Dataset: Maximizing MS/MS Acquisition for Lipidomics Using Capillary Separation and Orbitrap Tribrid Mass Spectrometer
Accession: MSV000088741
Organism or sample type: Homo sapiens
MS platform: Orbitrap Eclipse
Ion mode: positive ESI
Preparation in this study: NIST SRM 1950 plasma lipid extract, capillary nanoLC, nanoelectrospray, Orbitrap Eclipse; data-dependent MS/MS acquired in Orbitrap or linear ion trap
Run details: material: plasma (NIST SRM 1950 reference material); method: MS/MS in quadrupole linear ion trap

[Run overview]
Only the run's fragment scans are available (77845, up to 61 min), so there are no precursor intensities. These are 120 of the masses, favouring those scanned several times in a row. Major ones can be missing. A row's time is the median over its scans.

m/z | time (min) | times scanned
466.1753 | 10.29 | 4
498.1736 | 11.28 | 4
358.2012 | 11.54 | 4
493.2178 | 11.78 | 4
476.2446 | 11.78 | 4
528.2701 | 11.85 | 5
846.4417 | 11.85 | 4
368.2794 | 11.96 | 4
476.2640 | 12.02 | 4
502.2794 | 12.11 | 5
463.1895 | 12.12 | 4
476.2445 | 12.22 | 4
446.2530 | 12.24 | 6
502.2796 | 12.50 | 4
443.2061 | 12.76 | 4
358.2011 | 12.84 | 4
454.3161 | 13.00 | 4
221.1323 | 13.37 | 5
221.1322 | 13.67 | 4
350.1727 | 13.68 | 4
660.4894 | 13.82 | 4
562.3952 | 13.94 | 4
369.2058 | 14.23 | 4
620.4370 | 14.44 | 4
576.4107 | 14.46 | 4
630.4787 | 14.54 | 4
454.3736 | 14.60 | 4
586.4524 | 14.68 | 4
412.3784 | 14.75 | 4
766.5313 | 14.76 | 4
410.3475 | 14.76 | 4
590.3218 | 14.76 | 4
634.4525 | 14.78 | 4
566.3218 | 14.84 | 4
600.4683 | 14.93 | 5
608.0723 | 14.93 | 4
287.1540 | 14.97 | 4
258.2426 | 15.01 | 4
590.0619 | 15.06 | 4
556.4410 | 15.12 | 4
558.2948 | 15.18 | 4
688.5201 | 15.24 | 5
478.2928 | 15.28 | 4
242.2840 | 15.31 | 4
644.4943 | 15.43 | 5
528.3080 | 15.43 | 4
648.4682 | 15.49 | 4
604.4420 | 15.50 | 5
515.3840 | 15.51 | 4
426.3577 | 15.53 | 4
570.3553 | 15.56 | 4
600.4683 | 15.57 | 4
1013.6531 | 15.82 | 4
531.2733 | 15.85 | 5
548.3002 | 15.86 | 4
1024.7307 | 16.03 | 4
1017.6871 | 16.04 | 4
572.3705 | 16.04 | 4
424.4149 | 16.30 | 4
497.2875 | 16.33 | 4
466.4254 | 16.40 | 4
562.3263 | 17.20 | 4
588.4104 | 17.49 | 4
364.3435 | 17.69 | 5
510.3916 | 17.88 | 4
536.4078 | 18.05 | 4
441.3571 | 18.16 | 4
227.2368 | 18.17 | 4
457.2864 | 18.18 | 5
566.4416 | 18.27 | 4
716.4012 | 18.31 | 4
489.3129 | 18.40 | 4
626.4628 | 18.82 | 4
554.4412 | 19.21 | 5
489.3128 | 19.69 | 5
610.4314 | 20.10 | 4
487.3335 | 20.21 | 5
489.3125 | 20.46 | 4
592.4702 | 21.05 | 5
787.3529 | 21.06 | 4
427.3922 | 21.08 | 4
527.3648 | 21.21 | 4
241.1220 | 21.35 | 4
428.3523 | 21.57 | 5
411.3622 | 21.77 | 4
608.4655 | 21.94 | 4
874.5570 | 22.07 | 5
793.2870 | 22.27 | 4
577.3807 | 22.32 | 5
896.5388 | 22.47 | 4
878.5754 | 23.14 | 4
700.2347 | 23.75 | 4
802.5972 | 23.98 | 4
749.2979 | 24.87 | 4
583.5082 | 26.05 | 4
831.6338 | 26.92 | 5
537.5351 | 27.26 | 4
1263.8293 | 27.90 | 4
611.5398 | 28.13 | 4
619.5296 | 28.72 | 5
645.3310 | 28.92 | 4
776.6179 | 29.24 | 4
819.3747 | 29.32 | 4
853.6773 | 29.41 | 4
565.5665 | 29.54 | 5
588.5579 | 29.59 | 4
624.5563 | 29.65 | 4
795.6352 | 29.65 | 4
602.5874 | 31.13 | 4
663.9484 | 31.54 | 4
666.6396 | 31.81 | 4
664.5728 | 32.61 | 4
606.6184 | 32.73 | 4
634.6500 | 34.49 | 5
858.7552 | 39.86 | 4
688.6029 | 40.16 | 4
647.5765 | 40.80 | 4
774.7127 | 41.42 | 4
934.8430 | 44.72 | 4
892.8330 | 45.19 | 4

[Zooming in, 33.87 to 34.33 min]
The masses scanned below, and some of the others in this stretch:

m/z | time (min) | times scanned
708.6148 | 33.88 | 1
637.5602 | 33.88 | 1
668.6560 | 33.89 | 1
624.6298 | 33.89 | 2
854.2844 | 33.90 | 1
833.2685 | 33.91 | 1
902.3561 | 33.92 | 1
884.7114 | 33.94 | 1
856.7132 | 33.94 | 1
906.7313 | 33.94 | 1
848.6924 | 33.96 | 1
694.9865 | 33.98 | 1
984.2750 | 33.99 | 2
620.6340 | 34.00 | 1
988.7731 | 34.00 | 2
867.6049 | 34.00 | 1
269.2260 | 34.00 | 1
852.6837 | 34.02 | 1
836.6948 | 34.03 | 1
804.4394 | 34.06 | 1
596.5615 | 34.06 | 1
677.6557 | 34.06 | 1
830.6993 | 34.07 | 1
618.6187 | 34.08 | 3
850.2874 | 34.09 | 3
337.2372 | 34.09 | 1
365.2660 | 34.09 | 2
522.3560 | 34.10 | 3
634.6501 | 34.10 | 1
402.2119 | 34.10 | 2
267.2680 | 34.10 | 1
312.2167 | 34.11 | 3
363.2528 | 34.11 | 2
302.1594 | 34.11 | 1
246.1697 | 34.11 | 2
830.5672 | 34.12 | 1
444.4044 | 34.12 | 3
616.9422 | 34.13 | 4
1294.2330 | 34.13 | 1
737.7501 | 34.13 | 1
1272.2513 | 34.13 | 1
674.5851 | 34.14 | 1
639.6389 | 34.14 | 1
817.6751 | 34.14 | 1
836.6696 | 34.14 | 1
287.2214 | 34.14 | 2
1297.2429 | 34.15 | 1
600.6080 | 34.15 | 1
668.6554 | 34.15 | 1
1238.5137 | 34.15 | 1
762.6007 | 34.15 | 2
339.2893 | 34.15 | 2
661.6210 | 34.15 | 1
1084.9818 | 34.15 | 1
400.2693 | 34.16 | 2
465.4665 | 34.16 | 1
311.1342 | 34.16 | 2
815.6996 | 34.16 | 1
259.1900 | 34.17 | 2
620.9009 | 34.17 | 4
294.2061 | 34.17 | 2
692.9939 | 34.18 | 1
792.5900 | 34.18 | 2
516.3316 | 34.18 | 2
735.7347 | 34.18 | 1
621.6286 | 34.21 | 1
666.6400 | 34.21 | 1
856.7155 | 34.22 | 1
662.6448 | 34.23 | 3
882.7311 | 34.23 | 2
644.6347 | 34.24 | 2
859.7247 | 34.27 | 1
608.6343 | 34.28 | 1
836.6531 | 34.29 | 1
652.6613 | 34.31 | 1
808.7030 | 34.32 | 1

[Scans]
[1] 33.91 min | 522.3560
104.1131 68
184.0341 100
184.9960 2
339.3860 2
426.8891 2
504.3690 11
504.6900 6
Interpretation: Best ion formula, uncertain: C26H53NO7P+. This scan alone may not settle the call. Some main peaks are unassigned, so the spectrum may be mixed.

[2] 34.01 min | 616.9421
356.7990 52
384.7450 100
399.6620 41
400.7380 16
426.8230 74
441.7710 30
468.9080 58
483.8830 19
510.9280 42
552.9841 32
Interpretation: Reads as inorganic or metal-containing ion.

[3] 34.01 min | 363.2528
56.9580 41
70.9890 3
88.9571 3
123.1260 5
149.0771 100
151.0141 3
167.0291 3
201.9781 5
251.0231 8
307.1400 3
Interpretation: The ion is C22H35O4+. This scan alone may not settle the call. Some main peaks are unassigned, so the spectrum may be mixed.

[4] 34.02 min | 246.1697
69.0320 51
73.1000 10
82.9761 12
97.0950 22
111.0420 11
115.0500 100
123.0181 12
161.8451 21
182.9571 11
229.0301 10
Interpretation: Unknown.

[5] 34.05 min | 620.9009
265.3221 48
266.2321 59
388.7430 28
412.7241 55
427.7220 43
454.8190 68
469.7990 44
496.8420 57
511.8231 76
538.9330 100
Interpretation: Reads as inorganic or metal-containing ion.

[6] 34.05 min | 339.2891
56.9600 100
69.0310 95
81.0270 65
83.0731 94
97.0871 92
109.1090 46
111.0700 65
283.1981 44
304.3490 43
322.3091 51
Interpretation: No annotation.

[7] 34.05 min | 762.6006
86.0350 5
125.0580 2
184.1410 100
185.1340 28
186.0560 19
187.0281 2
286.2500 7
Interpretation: Best ion formula, uncertain: C42H85NO8P+. This scan alone may not settle the call. Some main peaks are unassigned, so the spectrum may be mixed.

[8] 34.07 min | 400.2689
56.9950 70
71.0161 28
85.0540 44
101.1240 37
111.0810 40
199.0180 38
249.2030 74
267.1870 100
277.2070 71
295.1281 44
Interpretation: Best ion formula, uncertain: C21H38NO6+. This scan alone may not settle the call. Some main peaks are unassigned, so the spectrum may be mixed.

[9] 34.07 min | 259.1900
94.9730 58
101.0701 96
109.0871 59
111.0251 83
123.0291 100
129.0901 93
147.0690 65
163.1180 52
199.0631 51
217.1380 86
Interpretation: Not annotated.

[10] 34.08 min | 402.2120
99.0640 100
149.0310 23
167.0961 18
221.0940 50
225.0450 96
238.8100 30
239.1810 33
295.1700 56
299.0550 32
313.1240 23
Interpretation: Reads as siloxane background ion. This scan alone may not settle the call.

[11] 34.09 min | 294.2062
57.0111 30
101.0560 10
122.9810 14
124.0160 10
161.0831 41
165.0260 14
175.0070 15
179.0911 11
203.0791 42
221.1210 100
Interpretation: C17H28NO3+; most likely C17H27NO3 as [M+H]+. No structure assigned. Some main peaks are unassigned, so the spectrum may be mixed.

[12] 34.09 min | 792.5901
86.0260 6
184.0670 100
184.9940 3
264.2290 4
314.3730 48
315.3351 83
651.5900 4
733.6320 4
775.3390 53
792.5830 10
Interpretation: Best ion formula, uncertain: C46H83NO7P+. Some main peaks are unassigned, so the spectrum may be mixed.

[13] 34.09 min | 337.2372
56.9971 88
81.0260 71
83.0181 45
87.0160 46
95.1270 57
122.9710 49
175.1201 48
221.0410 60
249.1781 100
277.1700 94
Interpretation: Best ion formula, uncertain: C20H33O4+. Some main peaks are unassigned, so the spectrum may be mixed.

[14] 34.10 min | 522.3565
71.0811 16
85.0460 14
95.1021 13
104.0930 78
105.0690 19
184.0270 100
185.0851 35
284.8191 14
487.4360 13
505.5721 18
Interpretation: Best ion formula, uncertain: C26H53NO7P+. This scan alone may not settle the call.

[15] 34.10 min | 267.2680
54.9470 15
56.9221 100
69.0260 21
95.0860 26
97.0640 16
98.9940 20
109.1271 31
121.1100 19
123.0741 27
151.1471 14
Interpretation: Unknown.

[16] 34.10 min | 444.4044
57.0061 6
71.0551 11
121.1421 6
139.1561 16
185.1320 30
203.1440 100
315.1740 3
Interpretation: Best ion formula, uncertain: C26H54NO4+. Another ion of the same compound would help confirm this.

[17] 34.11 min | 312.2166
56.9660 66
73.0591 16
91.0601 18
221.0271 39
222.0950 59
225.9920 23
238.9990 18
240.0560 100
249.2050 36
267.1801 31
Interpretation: Best ion formula, uncertain: C17H30NO4+. This scan alone may not settle the call. Some main peaks are unassigned, so the spectrum may be mixed.

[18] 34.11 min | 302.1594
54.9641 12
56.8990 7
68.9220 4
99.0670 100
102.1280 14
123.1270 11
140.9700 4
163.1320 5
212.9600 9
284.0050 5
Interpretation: Candidate ion formulas, none certain: C14H24NO6+, score 0.16.

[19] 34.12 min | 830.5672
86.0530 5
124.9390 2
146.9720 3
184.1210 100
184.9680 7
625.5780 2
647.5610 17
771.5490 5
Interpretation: Best ion formula, uncertain: C48H81NO8P+. This scan alone may not settle the call. Some main peaks are unassigned, so the spectrum may be mixed.

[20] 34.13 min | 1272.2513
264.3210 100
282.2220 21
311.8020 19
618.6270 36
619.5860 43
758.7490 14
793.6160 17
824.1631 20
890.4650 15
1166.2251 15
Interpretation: Best ion formula, uncertain: C82H163N2O6+. Another ion of the same compound would help confirm this. Some main peaks are unassigned, so the spectrum may be mixed.

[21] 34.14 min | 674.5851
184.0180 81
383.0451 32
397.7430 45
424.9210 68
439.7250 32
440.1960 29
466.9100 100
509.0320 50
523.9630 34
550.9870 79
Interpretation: Best ion formula, uncertain: C41H81KNO3+. Another ion of the same compound would help confirm this.

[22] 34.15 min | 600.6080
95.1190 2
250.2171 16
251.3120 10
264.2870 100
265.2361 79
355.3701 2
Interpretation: Best ion formula, uncertain: C41H78NO+. Another ion of the same compound would help confirm this. Some main peaks are unassigned, so the spectrum may be mixed.

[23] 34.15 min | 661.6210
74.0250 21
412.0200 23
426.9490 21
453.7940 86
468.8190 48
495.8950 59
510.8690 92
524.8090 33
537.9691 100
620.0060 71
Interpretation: Reads as inorganic or metal-containing ion.

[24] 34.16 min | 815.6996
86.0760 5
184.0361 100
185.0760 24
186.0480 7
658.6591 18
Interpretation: C47H96N2O6P+; most likely C47H95N2O6P as [M+H]+. No structure assigned.
Peak assignments: 184.0361 C4H11NO5P+

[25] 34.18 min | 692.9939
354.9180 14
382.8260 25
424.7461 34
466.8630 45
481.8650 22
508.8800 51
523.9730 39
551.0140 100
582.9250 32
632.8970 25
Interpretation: Reads as inorganic or metal-containing ion.

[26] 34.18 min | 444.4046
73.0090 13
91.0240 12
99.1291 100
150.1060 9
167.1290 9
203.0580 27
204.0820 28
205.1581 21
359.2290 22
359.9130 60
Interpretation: Best ion formula, uncertain: C26H54NO4+. Some main peaks are unassigned, so the spectrum may be mixed.

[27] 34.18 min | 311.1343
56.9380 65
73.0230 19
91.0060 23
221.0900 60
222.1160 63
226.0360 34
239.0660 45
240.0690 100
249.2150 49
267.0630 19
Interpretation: Reads as siloxane background ion. This scan alone may not settle the call.

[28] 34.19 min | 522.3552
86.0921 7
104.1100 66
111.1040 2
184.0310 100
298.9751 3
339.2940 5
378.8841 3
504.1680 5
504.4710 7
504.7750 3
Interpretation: Best ion formula, uncertain: C26H53NO7P+.

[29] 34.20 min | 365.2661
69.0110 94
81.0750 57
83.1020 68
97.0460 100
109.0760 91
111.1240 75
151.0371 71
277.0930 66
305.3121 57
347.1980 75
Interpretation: No confident match or formula.

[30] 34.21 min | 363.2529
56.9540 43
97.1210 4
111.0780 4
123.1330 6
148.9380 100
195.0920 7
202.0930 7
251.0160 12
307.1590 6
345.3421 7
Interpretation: Best ion formula, uncertain: C22H35O4+. Some main peaks are unassigned, so the spectrum may be mixed.

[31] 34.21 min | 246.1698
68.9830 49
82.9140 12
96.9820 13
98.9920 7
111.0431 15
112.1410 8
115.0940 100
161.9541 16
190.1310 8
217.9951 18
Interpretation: Best ion formula, uncertain: C12H24NO4+. Some main peaks are unassigned, so the spectrum may be mixed.

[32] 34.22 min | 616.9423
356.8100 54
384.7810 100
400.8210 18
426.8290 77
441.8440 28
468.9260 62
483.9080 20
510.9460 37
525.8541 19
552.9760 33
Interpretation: Reads as inorganic or metal-containing ion.

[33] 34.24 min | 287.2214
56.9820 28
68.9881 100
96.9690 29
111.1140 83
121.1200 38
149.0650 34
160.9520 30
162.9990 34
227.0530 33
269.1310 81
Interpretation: Unknown.

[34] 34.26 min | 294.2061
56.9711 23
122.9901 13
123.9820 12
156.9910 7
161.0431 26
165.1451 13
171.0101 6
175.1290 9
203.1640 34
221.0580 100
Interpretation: Best ion formula, uncertain: C17H28NO3+. Some main peaks are unassigned, so the spectrum may be mixed.

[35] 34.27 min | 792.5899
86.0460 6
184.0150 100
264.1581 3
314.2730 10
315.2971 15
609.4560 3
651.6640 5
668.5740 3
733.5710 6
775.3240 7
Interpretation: Probably PC 38:4, C46H84NO8P, as [M+H-H2O]+.
Peak assignments: 184.0150 C7H7NO3P+

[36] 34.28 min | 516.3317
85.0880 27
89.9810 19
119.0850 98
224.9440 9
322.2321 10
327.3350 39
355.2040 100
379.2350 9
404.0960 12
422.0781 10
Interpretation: Unassigned.

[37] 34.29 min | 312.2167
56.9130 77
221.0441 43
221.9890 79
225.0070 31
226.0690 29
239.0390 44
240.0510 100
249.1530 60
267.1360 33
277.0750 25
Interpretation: Best ion formula, uncertain: C17H30NO4+. Some main peaks are unassigned, so the spectrum may be mixed.

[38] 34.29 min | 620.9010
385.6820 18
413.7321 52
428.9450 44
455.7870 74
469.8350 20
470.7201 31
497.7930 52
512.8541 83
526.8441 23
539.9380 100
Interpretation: Reads as inorganic or metal-containing ion.

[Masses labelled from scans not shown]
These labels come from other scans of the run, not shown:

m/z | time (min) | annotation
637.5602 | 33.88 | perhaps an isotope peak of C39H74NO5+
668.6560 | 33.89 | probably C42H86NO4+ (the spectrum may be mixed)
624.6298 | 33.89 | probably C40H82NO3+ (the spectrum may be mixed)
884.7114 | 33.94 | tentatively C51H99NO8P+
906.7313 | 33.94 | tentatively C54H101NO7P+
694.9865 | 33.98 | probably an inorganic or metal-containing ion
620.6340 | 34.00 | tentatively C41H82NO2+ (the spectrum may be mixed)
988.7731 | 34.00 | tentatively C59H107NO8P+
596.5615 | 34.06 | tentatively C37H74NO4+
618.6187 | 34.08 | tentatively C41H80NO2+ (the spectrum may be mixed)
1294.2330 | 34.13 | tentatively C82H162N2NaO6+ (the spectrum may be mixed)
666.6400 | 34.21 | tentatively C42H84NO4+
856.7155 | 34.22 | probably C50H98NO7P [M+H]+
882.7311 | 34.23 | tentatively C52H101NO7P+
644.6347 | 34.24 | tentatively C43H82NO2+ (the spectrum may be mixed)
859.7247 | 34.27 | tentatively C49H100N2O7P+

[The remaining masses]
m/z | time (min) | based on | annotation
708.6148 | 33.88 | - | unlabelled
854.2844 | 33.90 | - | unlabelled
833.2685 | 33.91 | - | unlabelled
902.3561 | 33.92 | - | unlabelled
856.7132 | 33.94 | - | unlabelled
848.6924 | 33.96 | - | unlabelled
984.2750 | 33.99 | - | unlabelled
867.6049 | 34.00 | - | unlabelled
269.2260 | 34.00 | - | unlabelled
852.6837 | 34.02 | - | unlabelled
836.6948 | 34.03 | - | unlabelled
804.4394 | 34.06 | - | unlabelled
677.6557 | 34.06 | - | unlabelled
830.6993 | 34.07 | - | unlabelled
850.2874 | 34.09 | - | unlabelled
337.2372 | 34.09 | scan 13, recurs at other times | tentatively C20H33O4+ (the spectrum may be mixed) (perhaps background, or a peak's tail)
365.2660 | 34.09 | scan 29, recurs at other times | unlabelled (perhaps background, or a peak's tail)
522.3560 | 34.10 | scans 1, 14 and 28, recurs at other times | tentatively C26H53NO7P+ (the spectrum may be mixed) (perhaps background, or a peak's tail)
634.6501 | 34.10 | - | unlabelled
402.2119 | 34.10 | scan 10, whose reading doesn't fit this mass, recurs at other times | unlabelled (perhaps background, or a peak's tail)
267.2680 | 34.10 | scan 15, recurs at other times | unlabelled (perhaps background, or a peak's tail)
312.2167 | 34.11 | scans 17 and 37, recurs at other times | tentatively C17H30NO4+ (the spectrum may be mixed) (perhaps background, or a peak's tail)
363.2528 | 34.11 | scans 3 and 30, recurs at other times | probably C22H35O4+ (the spectrum may be mixed) (perhaps background, or a peak's tail)
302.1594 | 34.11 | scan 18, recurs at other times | unlabelled (perhaps background, or a peak's tail)
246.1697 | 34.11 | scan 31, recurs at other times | tentatively C12H24NO4+ (the spectrum may be mixed) (perhaps background, or a peak's tail)
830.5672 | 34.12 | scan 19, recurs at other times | tentatively C48H81NO8P+ (the spectrum may be mixed) (perhaps background, or a peak's tail)
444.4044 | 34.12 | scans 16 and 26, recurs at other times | tentatively C26H54NO4+ (perhaps background, or a peak's tail)
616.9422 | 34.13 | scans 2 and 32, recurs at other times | probably an inorganic or metal-containing ion (perhaps background, or a peak's tail)
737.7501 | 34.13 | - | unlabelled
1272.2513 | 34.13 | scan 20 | tentatively C82H163N2O6+ (the spectrum may be mixed)
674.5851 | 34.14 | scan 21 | tentatively C41H81KNO3+
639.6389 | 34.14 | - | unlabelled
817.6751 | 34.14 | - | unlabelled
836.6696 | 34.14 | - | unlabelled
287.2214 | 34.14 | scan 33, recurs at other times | unlabelled (perhaps background, or a peak's tail)
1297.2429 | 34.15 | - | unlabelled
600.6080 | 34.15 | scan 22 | tentatively C41H78NO+ (the spectrum may be mixed)
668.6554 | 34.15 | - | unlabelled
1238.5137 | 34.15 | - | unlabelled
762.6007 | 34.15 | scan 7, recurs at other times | tentatively C42H85NO8P+ (the spectrum may be mixed) (perhaps background, or a peak's tail)
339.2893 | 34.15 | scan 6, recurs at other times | unlabelled (perhaps background, or a peak's tail)
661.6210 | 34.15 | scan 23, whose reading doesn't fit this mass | unlabelled
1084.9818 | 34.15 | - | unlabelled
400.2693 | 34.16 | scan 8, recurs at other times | tentatively C21H38NO6+ (the spectrum may be mixed) (perhaps background, or a peak's tail)
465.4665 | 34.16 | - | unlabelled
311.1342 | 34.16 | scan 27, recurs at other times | probably a siloxane background ion (perhaps background, or a peak's tail)
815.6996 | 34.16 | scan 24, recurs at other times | probably C47H95N2O6P [M+H]+ (perhaps background, or a peak's tail)
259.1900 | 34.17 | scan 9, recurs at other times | unlabelled (perhaps background, or a peak's tail)
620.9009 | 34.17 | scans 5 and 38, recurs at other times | probably an inorganic or metal-containing ion (perhaps background, or a peak's tail)
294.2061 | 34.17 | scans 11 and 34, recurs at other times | probably C17H27NO3 [M+H]+ (the spectrum may be mixed) (perhaps background, or a peak's tail)
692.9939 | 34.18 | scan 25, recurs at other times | probably an inorganic or metal-containing ion (perhaps background, or a peak's tail)
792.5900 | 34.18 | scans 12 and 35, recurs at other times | likely PC 38:4, C46H84NO8P [M+H-H2O]+ (perhaps background, or a peak's tail)
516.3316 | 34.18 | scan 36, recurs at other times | unlabelled (perhaps background, or a peak's tail)
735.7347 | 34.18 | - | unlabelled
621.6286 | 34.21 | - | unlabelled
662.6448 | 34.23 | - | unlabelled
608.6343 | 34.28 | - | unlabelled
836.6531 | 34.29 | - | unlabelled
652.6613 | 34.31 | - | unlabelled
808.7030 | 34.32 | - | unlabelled